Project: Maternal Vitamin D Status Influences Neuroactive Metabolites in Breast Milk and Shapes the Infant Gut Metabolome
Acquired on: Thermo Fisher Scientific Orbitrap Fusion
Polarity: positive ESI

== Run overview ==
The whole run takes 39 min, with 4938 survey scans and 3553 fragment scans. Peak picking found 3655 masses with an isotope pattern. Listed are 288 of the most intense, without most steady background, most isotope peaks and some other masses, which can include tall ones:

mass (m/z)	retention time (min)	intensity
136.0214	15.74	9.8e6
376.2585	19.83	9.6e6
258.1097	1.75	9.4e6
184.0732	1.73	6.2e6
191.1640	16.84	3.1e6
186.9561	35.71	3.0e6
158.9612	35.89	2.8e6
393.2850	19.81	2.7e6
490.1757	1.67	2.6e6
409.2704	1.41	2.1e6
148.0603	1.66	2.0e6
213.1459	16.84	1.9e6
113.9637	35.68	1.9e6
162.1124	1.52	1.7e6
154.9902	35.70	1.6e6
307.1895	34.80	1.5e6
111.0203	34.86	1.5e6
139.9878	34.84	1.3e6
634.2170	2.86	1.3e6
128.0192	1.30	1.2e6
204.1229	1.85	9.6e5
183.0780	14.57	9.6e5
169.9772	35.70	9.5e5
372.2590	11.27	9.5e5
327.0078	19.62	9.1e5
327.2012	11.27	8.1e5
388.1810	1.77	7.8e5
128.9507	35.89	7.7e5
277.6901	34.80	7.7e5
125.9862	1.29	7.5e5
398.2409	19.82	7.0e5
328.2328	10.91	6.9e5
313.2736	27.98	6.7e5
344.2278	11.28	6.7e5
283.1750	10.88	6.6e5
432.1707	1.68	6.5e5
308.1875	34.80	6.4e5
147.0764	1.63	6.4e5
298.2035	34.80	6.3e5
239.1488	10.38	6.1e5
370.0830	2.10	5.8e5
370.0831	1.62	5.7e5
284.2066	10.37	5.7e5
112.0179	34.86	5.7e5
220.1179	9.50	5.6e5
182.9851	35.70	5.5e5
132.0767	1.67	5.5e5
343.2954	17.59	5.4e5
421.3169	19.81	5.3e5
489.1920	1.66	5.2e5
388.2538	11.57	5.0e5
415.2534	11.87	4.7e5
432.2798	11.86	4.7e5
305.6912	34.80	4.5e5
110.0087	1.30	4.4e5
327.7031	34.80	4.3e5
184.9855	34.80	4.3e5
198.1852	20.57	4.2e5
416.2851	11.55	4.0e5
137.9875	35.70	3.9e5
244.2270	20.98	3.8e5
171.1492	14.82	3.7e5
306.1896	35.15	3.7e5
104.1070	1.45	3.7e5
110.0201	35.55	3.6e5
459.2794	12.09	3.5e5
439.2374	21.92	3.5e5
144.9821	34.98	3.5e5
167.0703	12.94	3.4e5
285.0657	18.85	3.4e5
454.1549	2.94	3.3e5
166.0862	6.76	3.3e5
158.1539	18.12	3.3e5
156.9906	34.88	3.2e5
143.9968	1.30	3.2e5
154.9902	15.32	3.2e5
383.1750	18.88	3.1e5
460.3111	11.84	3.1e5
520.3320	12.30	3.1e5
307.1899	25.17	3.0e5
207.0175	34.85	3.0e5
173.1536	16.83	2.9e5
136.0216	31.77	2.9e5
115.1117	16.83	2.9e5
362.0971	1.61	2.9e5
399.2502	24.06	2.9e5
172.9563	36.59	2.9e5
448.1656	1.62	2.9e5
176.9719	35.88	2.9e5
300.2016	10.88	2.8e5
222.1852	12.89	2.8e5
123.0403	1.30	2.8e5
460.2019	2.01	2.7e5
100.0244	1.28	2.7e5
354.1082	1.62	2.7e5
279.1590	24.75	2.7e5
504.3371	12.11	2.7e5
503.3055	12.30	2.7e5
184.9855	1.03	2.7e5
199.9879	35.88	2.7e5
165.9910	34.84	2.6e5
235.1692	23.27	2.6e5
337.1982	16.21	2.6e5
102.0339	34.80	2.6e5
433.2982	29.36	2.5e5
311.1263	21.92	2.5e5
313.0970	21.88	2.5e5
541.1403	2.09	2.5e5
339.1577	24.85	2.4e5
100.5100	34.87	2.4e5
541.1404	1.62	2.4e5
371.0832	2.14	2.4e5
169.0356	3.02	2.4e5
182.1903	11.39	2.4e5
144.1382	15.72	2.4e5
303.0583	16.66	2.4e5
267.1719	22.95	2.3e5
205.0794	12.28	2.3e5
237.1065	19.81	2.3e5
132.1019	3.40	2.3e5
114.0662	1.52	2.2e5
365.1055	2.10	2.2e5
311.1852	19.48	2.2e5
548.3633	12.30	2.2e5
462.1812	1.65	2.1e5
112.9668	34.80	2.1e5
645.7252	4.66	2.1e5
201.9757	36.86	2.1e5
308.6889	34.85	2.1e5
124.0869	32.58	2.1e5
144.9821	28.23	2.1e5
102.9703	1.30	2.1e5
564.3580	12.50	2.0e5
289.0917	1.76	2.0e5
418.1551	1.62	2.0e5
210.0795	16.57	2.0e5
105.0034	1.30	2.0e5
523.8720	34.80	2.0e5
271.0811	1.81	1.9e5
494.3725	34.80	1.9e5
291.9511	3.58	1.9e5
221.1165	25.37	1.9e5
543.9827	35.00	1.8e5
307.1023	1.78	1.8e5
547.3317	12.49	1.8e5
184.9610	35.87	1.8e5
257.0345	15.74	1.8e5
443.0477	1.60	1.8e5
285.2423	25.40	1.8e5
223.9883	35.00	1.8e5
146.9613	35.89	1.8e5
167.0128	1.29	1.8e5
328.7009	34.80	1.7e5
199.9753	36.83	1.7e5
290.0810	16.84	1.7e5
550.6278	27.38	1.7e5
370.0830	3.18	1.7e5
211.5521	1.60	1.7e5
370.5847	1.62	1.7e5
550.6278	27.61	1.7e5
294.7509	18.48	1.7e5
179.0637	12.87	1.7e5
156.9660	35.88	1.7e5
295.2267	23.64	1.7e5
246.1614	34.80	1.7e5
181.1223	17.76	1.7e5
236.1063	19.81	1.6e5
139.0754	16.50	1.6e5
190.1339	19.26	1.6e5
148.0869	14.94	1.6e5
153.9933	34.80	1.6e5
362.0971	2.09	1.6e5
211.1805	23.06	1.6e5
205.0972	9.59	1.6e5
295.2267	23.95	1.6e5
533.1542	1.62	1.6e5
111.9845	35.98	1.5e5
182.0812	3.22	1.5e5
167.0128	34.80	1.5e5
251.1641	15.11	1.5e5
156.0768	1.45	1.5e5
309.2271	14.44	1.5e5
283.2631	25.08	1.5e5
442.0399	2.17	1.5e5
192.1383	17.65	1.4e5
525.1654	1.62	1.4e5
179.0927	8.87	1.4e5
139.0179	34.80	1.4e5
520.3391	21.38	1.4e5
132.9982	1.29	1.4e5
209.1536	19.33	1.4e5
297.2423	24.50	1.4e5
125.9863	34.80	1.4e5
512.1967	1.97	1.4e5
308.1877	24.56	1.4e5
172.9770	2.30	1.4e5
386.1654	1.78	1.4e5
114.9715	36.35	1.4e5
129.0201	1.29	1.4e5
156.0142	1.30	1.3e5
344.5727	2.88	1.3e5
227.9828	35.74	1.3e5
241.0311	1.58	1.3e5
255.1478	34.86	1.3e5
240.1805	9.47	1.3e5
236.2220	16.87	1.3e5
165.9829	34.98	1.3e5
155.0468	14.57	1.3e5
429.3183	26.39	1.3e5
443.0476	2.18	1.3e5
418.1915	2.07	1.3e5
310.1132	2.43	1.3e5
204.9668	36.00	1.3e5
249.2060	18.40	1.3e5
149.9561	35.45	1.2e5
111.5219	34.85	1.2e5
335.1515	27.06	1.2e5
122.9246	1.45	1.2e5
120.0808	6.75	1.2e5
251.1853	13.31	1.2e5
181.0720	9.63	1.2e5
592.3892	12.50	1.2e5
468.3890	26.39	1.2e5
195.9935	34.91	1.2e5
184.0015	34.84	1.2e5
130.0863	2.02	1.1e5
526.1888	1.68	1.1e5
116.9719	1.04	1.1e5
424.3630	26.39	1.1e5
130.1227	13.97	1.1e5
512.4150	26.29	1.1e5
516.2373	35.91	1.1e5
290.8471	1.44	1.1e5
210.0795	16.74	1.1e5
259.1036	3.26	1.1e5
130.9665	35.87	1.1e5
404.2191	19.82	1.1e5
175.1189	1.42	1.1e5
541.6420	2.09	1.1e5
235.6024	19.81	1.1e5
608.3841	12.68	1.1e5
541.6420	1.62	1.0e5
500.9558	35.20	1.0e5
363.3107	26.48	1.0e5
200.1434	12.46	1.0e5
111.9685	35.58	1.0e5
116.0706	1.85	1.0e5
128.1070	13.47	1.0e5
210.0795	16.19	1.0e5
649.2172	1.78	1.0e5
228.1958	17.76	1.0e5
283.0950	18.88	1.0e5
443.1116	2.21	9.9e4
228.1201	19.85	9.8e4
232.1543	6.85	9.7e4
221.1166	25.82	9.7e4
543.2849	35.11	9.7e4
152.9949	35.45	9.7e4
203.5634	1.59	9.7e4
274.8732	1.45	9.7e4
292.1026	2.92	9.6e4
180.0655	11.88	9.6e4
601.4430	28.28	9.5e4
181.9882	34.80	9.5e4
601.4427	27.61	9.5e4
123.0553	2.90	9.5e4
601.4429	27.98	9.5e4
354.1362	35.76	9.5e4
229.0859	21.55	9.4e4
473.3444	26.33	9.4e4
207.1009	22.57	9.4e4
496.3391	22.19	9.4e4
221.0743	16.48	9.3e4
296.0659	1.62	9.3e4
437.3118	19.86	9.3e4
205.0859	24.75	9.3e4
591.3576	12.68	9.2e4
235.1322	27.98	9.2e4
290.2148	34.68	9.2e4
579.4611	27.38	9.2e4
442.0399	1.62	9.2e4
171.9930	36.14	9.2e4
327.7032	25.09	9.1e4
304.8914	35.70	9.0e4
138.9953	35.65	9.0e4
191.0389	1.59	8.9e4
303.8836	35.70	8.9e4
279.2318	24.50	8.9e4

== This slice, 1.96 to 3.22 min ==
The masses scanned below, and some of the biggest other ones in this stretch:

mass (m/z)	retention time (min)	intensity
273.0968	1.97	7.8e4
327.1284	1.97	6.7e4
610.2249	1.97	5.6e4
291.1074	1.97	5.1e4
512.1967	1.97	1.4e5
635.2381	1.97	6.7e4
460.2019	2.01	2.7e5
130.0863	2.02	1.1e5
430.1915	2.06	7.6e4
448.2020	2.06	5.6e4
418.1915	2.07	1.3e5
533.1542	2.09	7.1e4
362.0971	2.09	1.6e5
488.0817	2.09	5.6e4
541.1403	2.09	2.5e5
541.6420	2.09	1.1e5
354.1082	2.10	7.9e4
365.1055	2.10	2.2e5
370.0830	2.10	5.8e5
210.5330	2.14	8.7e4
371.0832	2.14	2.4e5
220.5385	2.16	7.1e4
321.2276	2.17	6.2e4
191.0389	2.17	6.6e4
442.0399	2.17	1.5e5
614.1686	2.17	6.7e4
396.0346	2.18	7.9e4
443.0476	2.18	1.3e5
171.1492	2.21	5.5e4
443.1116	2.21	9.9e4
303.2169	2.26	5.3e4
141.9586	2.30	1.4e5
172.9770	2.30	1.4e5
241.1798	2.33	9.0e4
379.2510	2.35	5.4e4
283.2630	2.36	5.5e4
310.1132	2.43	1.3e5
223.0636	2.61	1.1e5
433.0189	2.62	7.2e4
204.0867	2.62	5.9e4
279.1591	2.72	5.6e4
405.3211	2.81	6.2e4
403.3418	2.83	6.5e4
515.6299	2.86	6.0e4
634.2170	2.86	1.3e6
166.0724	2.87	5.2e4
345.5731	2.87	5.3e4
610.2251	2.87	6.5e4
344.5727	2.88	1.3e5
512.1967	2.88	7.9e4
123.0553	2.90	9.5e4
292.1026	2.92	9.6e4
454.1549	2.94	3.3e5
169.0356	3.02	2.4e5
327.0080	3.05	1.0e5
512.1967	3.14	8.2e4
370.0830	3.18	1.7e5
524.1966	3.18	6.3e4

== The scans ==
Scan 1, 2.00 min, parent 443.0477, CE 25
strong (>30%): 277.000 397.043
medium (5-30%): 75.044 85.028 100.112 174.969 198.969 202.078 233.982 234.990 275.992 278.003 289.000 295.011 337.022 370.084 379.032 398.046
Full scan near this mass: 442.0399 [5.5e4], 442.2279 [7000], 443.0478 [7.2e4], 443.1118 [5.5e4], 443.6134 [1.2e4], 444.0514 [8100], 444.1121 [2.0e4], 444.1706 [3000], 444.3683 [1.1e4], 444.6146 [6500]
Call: Losses from the precursor: CH2O2 to 397.043. Small ions: 100.112 C6H14N+, 85.028 C4H5O2+, 75.044 C3H7O2+.

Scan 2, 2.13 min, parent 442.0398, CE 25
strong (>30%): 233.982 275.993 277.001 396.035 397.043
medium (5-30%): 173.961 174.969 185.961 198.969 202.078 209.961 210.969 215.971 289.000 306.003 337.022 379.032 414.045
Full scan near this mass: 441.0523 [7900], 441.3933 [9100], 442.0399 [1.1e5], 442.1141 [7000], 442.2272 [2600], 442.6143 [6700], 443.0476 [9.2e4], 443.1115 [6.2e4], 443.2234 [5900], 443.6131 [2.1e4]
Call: Losses from the precursor: CH2O2 to 396.035. Ranked ion formulas (unconfirmed): C12H16N3O13S+ 0.44.

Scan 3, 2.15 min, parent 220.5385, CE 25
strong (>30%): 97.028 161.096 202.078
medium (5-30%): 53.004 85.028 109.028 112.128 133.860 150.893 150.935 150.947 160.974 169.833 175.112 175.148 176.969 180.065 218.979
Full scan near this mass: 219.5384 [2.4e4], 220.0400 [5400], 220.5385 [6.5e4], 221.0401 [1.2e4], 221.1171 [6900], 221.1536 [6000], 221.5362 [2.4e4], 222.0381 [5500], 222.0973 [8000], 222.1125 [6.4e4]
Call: Not annotated.

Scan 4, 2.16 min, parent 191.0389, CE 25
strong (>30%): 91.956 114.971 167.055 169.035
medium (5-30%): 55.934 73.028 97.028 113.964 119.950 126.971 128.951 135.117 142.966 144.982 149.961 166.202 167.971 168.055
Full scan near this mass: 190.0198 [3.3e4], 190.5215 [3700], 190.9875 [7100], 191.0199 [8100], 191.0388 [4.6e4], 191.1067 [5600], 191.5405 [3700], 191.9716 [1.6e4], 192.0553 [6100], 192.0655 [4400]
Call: Reads as inorganic or metal-containing ion. Estimated probability 0.80.

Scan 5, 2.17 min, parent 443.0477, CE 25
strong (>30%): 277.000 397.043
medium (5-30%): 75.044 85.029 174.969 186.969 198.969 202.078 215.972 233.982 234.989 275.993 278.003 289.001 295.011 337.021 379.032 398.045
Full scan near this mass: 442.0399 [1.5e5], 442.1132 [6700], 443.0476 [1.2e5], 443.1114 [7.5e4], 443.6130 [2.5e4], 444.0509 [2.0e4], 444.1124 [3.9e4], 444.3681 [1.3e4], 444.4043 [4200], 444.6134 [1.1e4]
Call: Losses from the precursor: CH2O2 to 397.043. Small ions: 85.029 C4H5O2+, 75.044 C3H7O2+.

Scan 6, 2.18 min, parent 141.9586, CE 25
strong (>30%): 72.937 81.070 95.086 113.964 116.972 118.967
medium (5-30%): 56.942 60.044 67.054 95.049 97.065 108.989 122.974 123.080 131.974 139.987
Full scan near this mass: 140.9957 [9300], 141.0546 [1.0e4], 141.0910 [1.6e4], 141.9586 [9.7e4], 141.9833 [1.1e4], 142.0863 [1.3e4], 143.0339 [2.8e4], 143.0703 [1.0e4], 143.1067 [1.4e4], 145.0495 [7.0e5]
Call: Reads as inorganic or metal-containing ion. Estimated probability 0.80.

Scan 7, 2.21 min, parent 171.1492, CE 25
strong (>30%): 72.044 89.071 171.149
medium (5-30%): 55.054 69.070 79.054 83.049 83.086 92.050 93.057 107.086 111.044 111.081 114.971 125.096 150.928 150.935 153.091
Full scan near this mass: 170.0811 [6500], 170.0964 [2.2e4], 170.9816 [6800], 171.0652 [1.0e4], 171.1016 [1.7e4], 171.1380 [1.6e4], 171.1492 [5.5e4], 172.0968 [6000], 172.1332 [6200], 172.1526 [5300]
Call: Composition C9H19N2O+; not identified further. Estimated probability 0.96.
Peak assignments:
55.054: C4H7+
69.070: C5H9+
72.044: C3H6NO+ (C6H13N lost)
79.054: C6H7+
83.049: C5H7O+ (C4H12N2 lost)
83.086: C6H11+ (C3H8N2O lost)
89.071: C3H9N2O+ (C6H10 lost)
92.050: C6H6N+
93.057: C6H7N+•
107.086: C8H11+
111.081: C7H11O+ (C2H8N2 lost)
125.096: C8H13O+ (CH6N2 lost)
171.149: precursor

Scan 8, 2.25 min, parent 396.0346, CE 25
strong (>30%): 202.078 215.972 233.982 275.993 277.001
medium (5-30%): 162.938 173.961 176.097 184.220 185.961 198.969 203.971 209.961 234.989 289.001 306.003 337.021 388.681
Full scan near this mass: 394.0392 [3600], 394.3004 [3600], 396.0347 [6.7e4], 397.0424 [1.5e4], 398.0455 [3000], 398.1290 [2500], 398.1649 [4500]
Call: Losses from the precursor: C6H10O5 to 233.982, C6H12O6 to 215.972.

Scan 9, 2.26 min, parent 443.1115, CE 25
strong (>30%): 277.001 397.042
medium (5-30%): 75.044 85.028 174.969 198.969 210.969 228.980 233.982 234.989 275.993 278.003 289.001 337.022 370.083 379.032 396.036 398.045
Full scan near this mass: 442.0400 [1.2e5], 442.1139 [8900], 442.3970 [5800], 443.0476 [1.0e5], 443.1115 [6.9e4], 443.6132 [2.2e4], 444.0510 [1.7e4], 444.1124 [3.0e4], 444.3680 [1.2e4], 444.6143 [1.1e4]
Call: Small ions: 85.028 C4H5O2+, 75.044 C3H7O2+. The spectrum may be mixed.

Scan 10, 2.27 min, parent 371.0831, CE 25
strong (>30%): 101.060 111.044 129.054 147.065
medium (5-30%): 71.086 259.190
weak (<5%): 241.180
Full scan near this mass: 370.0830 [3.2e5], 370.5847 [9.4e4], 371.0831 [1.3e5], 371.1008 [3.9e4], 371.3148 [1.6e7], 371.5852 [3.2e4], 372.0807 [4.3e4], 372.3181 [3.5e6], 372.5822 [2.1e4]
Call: Reads as multiply charged ion. This ion alone may not settle the call. Estimated probability 0.90. The spectrum may be mixed.

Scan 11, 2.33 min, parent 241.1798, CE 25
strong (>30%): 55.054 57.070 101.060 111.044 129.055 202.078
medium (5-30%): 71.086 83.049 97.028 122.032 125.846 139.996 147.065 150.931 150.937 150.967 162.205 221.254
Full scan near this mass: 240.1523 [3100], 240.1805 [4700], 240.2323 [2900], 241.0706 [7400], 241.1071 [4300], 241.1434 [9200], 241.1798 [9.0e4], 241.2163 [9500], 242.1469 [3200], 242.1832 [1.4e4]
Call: Composition C14H25O3+; not identified further. Estimated probability 0.99.
Peak assignments:
55.054: C4H7+
57.070: C4H9+
71.086: C5H11+
83.049: C5H7O+
97.028: C5H5O2+
101.060: C5H9O2+
111.044: C6H7O2+
129.055: C6H9O3+

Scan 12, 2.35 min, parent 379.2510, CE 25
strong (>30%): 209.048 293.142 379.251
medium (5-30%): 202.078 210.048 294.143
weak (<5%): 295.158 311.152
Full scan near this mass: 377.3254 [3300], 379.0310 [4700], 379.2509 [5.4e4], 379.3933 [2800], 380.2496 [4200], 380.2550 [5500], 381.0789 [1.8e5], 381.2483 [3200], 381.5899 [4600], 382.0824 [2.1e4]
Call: Ranked ion formulas (unconfirmed): C19H39O5S+ 0.86. The first would be C19H38O5S as [M+H]+. Assuming C19H39O5S+: assigned ions: 293.142 C13H25O5S+, 209.048 C7H13O5S+.

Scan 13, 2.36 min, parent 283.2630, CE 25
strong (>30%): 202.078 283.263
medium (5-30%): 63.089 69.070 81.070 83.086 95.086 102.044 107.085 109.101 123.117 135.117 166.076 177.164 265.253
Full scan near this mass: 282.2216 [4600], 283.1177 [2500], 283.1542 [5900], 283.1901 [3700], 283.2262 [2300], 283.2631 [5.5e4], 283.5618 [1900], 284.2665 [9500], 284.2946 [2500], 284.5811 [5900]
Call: Composition C18H35O2+; not identified further. Estimated probability 0.95.
Peak assignments:
69.070: C5H9+
81.070: C6H9+
83.086: C6H11+
95.086: C7H11+
107.085: C8H11+
109.101: C8H13+
123.117: C9H15+
135.117: C10H15+
265.253: C18H33O+ (H2O lost)
283.263: precursor

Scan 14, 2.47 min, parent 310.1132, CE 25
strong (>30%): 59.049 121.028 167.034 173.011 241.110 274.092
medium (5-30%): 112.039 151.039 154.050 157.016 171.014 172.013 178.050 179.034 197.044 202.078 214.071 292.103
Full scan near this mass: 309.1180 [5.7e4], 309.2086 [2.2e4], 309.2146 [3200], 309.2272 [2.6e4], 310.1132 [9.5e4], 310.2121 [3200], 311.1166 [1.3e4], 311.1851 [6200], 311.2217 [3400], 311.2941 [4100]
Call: Likely formula C11H19NO9 ([M+H]+, ion C11H20NO9+). Estimated probability 0.99.
Peak assignments:
59.049: C3H7O+
112.039: C5H6NO2+
121.028: C7H5O2+
151.039: C8H7O3+
154.050: C7H8NO3+
167.034: C8H7O4+
178.050: C9H8NO3+
179.034: C9H7O4+
197.044: C9H9O5+
214.071: C9H12NO5+
274.092: C11H16NO7+ (2 H2O lost)
292.103: C11H18NO8+ (H2O lost)
Ranked candidates for C11H19NO9 [M+H]+:
N-acetylneuraminate, CC(=O)NC1C(O)CC(O)(C(=O)O)OC1C(O)C(O)CO 7%
Aceneuramic acid, CC(=O)NC(C(O)CC(=O)C(=O)O)C(O)C(O)C(O)CO 5%
not listed 88%

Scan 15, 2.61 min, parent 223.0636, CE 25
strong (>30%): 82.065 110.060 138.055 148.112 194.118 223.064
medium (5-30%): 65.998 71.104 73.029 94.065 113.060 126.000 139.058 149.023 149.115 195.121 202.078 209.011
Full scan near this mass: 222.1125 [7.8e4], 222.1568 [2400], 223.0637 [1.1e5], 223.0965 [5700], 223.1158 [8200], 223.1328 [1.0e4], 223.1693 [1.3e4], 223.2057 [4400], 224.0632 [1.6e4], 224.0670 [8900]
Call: Small ions: 113.060 C6H9O2+, 110.060 C6H8NO+, 94.065 C6H8N+, 82.065 C5H8N+, 73.029 C3H5O2+.

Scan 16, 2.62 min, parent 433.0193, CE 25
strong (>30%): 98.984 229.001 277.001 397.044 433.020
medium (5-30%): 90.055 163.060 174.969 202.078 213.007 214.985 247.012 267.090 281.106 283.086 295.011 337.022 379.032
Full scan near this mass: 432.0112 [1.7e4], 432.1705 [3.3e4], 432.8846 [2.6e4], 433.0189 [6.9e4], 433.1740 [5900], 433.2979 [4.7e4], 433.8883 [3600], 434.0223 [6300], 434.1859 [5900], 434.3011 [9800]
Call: Losses from the precursor: HCl to 397.044. Small ions: 90.055 C3H8NO2+. The spectrum may be mixed.

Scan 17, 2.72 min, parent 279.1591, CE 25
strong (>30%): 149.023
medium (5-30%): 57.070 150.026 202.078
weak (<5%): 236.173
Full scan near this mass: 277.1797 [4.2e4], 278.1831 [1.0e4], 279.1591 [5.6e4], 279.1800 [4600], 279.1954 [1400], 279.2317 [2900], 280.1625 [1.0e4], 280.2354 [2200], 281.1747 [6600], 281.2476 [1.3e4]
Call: Likely formula C16H22O4 ([M+H]+, ion C16H23O4+). Estimated probability 0.86. Class: Benzene and substituted derivatives.
Peak assignments:
57.070: C4H9+
149.023: C8H5O3+
Ranked candidates for C16H22O4 [M+H]+:
Dibutyl phthalate, CCCCOC(=O)c1ccccc1C(=O)OCCCC 39%
Diisobutyl phthalate, CC(C)COC(=O)c1ccccc1C(=O)OCC(C)C 13%
Octyl hydrogen phthalate, CCCCCCCCOC(=O)c1ccccc1C(=O)O 4%
not listed 44%

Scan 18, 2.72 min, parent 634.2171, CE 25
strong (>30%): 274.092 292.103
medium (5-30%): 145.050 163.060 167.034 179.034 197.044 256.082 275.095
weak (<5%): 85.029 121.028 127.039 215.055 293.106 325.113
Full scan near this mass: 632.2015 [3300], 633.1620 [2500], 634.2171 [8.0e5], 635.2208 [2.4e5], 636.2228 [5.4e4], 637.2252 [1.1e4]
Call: [M+H]+ of C23H39NO19: Glycan 3'-Sialyllactose, CC(=O)NC1C(O)CC(OC2C(O)C(CO)OC(OC3C(CO)OC(O)C(O)C3O)C2O)(C(=O)O)OC1C(O)C(O)CO, or an isomer much like it. Estimated probability 1.00.
Peak assignments:
121.028: C7H5O2+
127.039: C6H7O3+
145.050: C6H9O4+
163.060: C6H11O5+
167.034: C8H7O4+
179.034: C9H7O4+
197.044: C9H9O5+
215.055: C9H11O6+
256.082: C11H14NO6+
274.092: C11H16NO7+
292.103: C11H18NO8+
325.113: C12H21O10+
Ranked candidates for C23H39NO19 [M+H]+:
Glycan 3'-Sialyllactose, CC(=O)NC1C(O)CC(OC2C(O)C(CO)OC(OC3C(CO)OC(O)C(O)C3O)C2O)(C(=O)O)OC1C(O)C(O)CO 15%
3'-Sialyllactose, CC(=O)NC1C(O)CC(OC2C(O)C(CO)OC(OC(C(O)CO)C(O)C(O)C=O)C2O)(C(=O)O)OC1C(O)C(O)CO 7%
Glycan 6'-Sialyllactose, CC(=O)NC1C(O)CC(OCC2OC(OC3C(CO)OC(O)C(O)C3O)C(O)C(O)C2O)(C(=O)O)OC1C(O)C(O)CO 6%
CC(=O)NC1C(O)CC(OC2C(O)C(CO)OC(OC3C(O)C(O)OC(CO)C3O)C2O)(C(=O)O)OC1C(O)C(O)CO 3%
CC(=O)NC1C(O)CC(OCC2OC(OC(C(O)CO)C(O)C(O)C=O)C(O)C(O)C2O)(C(=O)O)OC1C(O)C(O)CO 3%
not listed 66%

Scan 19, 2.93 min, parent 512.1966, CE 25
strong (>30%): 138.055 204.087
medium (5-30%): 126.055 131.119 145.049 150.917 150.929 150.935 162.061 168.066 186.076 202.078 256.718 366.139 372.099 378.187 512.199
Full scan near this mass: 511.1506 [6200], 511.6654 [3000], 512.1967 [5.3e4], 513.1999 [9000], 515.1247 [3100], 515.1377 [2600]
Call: Tentatively globo-H, CC(=O)NC1C(O)OC(CO)C(O)C1OC1OC(CO)C(O)C(O)C1OC1OC(C)C(O)C(O)C1O or a related isomer (C20H35NO15, [M+H-H2O]+). Estimated probability 0.52. Class: Organooxygen compounds.
Peak assignments:
126.055: C6H8NO2+
138.055: C7H8NO2+
145.049: C6H9O4+
168.066: C8H10NO3+
186.076: C8H12NO4+
204.087: C8H14NO5+
366.139: C14H24NO10+
512.199: precursor
Ranked candidates for C20H35NO15 [M+H-H2O]+:
globo-H, CC(=O)NC1C(O)OC(CO)C(O)C1OC1OC(CO)C(O)C(O)C1OC1OC(C)C(O)C(O)C1O 18%
Glycan Le-X Trisaccharide, CC(=O)NC1C(O)OC(CO)C(OC2OC(CO)C(O)C(O)C2O)C1OC1OC(C)C(O)C(O)C1O 8%
Glycan Le-A Trisaccharide, CC(=O)NC1C(O)OC(CO)C(OC2OC(C)C(O)C(O)C2O)C1OC1OC(CO)C(O)C(O)C1O 6%
not listed 68%

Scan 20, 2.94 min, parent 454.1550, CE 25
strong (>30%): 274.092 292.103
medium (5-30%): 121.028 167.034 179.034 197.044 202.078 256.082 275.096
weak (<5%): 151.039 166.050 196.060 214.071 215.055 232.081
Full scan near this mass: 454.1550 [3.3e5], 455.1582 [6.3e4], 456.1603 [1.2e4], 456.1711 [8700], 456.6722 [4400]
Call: Composition C17H28NO13+; not identified further. Estimated probability 1.00.
Peak assignments:
121.028: C7H5O2+
151.039: C8H7O3+
167.034: C8H7O4+
179.034: C9H7O4+
196.060: C9H10NO4+
197.044: C9H9O5+
214.071: C9H12NO5+
215.055: C9H11O6+
232.081: C9H14NO6+
256.082: C11H14NO6+
274.092: C11H16NO7+
292.103: C11H18NO8+

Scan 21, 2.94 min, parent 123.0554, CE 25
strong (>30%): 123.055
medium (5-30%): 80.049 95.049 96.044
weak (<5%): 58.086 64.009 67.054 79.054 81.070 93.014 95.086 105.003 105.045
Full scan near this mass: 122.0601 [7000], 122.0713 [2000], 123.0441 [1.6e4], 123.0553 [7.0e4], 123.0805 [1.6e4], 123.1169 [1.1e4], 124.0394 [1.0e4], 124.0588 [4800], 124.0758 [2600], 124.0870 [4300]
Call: Composition C6H7N2O+; not identified further. Estimated probability 1.00. Class: Pyridines and derivatives.
Peak assignments:
67.054: C5H7+ (CN2O lost)
80.049: C5H6N+ (HNCO lost)
96.044: C5H6NO+ (HCN lost)
105.045: C6H5N2+ (H2O lost)
123.055: precursor

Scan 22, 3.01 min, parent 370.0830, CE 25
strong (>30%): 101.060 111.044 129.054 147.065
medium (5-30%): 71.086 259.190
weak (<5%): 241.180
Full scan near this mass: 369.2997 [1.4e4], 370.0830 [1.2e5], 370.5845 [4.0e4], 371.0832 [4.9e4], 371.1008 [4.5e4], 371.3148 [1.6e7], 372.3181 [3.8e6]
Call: Reads as magnesium adduct ion (MgC10H20NO12+). Estimated probability 0.51.

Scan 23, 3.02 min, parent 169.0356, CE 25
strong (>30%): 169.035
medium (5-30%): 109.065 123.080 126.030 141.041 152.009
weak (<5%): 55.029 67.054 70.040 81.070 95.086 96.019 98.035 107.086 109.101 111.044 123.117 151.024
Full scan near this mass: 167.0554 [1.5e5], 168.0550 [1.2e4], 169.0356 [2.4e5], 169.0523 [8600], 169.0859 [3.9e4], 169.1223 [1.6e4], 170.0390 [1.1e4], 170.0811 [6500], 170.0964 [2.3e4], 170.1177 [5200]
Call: [M+H]+ of C5H4N4O3, probably Uric acid, O=c1[nH]c(=O)c2[nH]c(O)nc2[nH]1. Estimated probability 0.85. Class: Imidazopyrimidines.
Peak assignments:
55.029: C2H3N2+
96.019: C3H2N3O+ (C2H3NO2 lost)
98.035: C3H4N3O+ (C2HNO2 lost)
126.030: C4H4N3O2+ (HNCO lost)
141.041: C4H5N4O2+ (CO lost)
151.024: C5H3N4O2+ (H2O lost)
169.035: precursor
Ranked candidates for C5H4N4O3 [M+H]+:
Uric acid, O=c1[nH]c(=O)c2[nH]c(O)nc2[nH]1 85%
2,4-dihydro-1H-pyrazolo[4,3-d]pyrimidine-3,5,7-trione, O=c1[nH]c(=O)c2[nH][nH]c(=O)c2[nH]1 4%
not listed 11%

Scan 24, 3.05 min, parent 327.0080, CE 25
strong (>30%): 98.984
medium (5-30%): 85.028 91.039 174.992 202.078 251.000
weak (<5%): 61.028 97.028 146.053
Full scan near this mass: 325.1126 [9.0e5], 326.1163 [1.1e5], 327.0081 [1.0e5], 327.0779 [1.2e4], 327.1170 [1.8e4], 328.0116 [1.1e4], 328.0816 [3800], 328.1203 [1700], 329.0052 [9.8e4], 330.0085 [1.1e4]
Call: Best ion formula, uncertain: C9H19Cl3O4P+. Estimated probability 0.80.
Ranked candidates for C9H18Cl3O4P [M+H]+:
Tris(2-chloropropyl) phosphate, CC(Cl)COP(=O)(OCC(C)Cl)OCC(C)Cl 21%
Tris(1-chloro-2-propyl)phosphate, CC(CCl)OP(=O)(OC(C)CCl)OC(C)CCl 17%
bis(1-chloropropan-2-yl) 2-chloropropyl phosphate, CC(Cl)COP(=O)(OC(C)CCl)OC(C)CCl 6%
1-chloropropan-2-yl bis(2-chloropropyl) phosphate, CC(Cl)COP(=O)(OCC(C)Cl)OC(C)CCl 4%
Tris(3-chloropropyl) phosphate, O=P(OCCCCl)(OCCCCl)OCCCCl 4%
not listed 48%

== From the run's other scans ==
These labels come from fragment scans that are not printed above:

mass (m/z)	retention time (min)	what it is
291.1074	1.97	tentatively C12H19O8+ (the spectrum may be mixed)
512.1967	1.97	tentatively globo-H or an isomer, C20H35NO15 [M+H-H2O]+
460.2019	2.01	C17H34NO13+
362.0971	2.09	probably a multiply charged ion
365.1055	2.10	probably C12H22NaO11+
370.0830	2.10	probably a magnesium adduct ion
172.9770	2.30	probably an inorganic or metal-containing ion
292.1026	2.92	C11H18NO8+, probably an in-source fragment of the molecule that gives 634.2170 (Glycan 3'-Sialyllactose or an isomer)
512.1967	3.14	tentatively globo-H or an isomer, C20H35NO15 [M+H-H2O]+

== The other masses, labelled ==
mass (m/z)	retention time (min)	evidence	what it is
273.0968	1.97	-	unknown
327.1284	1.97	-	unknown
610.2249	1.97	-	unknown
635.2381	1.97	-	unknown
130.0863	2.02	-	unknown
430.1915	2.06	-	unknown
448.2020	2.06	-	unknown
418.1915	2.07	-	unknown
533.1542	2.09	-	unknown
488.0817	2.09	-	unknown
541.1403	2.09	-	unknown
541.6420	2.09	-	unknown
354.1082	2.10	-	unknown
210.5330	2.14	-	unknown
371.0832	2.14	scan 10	probably a multiply charged ion
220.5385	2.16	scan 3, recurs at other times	unknown (perhaps background, or a peak's tail)
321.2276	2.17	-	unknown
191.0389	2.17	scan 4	probably an inorganic or metal-containing ion
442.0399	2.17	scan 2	unknown
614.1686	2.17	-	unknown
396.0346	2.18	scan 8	unknown
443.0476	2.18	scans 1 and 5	unknown
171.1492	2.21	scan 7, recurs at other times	C9H19N2O+ (perhaps background, or a peak's tail)
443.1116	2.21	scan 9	unknown
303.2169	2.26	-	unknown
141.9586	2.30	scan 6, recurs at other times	probably an inorganic or metal-containing ion (perhaps background, or a peak's tail)
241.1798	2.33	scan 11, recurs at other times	C14H25O3+ (perhaps background, or a peak's tail)
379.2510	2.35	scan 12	unknown
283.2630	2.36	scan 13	C18H35O2+
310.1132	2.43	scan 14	probably C11H19NO9 [M+H]+
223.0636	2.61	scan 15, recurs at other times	unknown (perhaps background, or a peak's tail)
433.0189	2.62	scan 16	unknown
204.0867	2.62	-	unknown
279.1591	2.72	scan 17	probably C16H22O4 [M+H]+
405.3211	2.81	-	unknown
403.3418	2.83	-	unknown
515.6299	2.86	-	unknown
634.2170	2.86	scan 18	Glycan 3'-Sialyllactose or an isomer, C23H39NO19 [M+H]+
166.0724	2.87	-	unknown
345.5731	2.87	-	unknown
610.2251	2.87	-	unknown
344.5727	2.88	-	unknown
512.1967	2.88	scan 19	tentatively globo-H or an isomer, C20H35NO15 [M+H-H2O]+
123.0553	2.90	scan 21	C6H7N2O+
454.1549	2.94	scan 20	C17H28NO13+
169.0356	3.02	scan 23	likely Uric acid, C5H4N4O3 [M+H]+
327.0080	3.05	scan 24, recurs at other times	tentatively C9H19Cl3O4P+ (perhaps background, or a peak's tail)
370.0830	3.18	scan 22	probably a magnesium adduct ion
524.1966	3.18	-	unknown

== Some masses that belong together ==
- At 2.86 min, 2 masses probably come from one molecule, Glycan 3'-Sialyllactose or an isomer (C23H39NO19): 634.2170 [M+H]+ and 292.1026 fragment.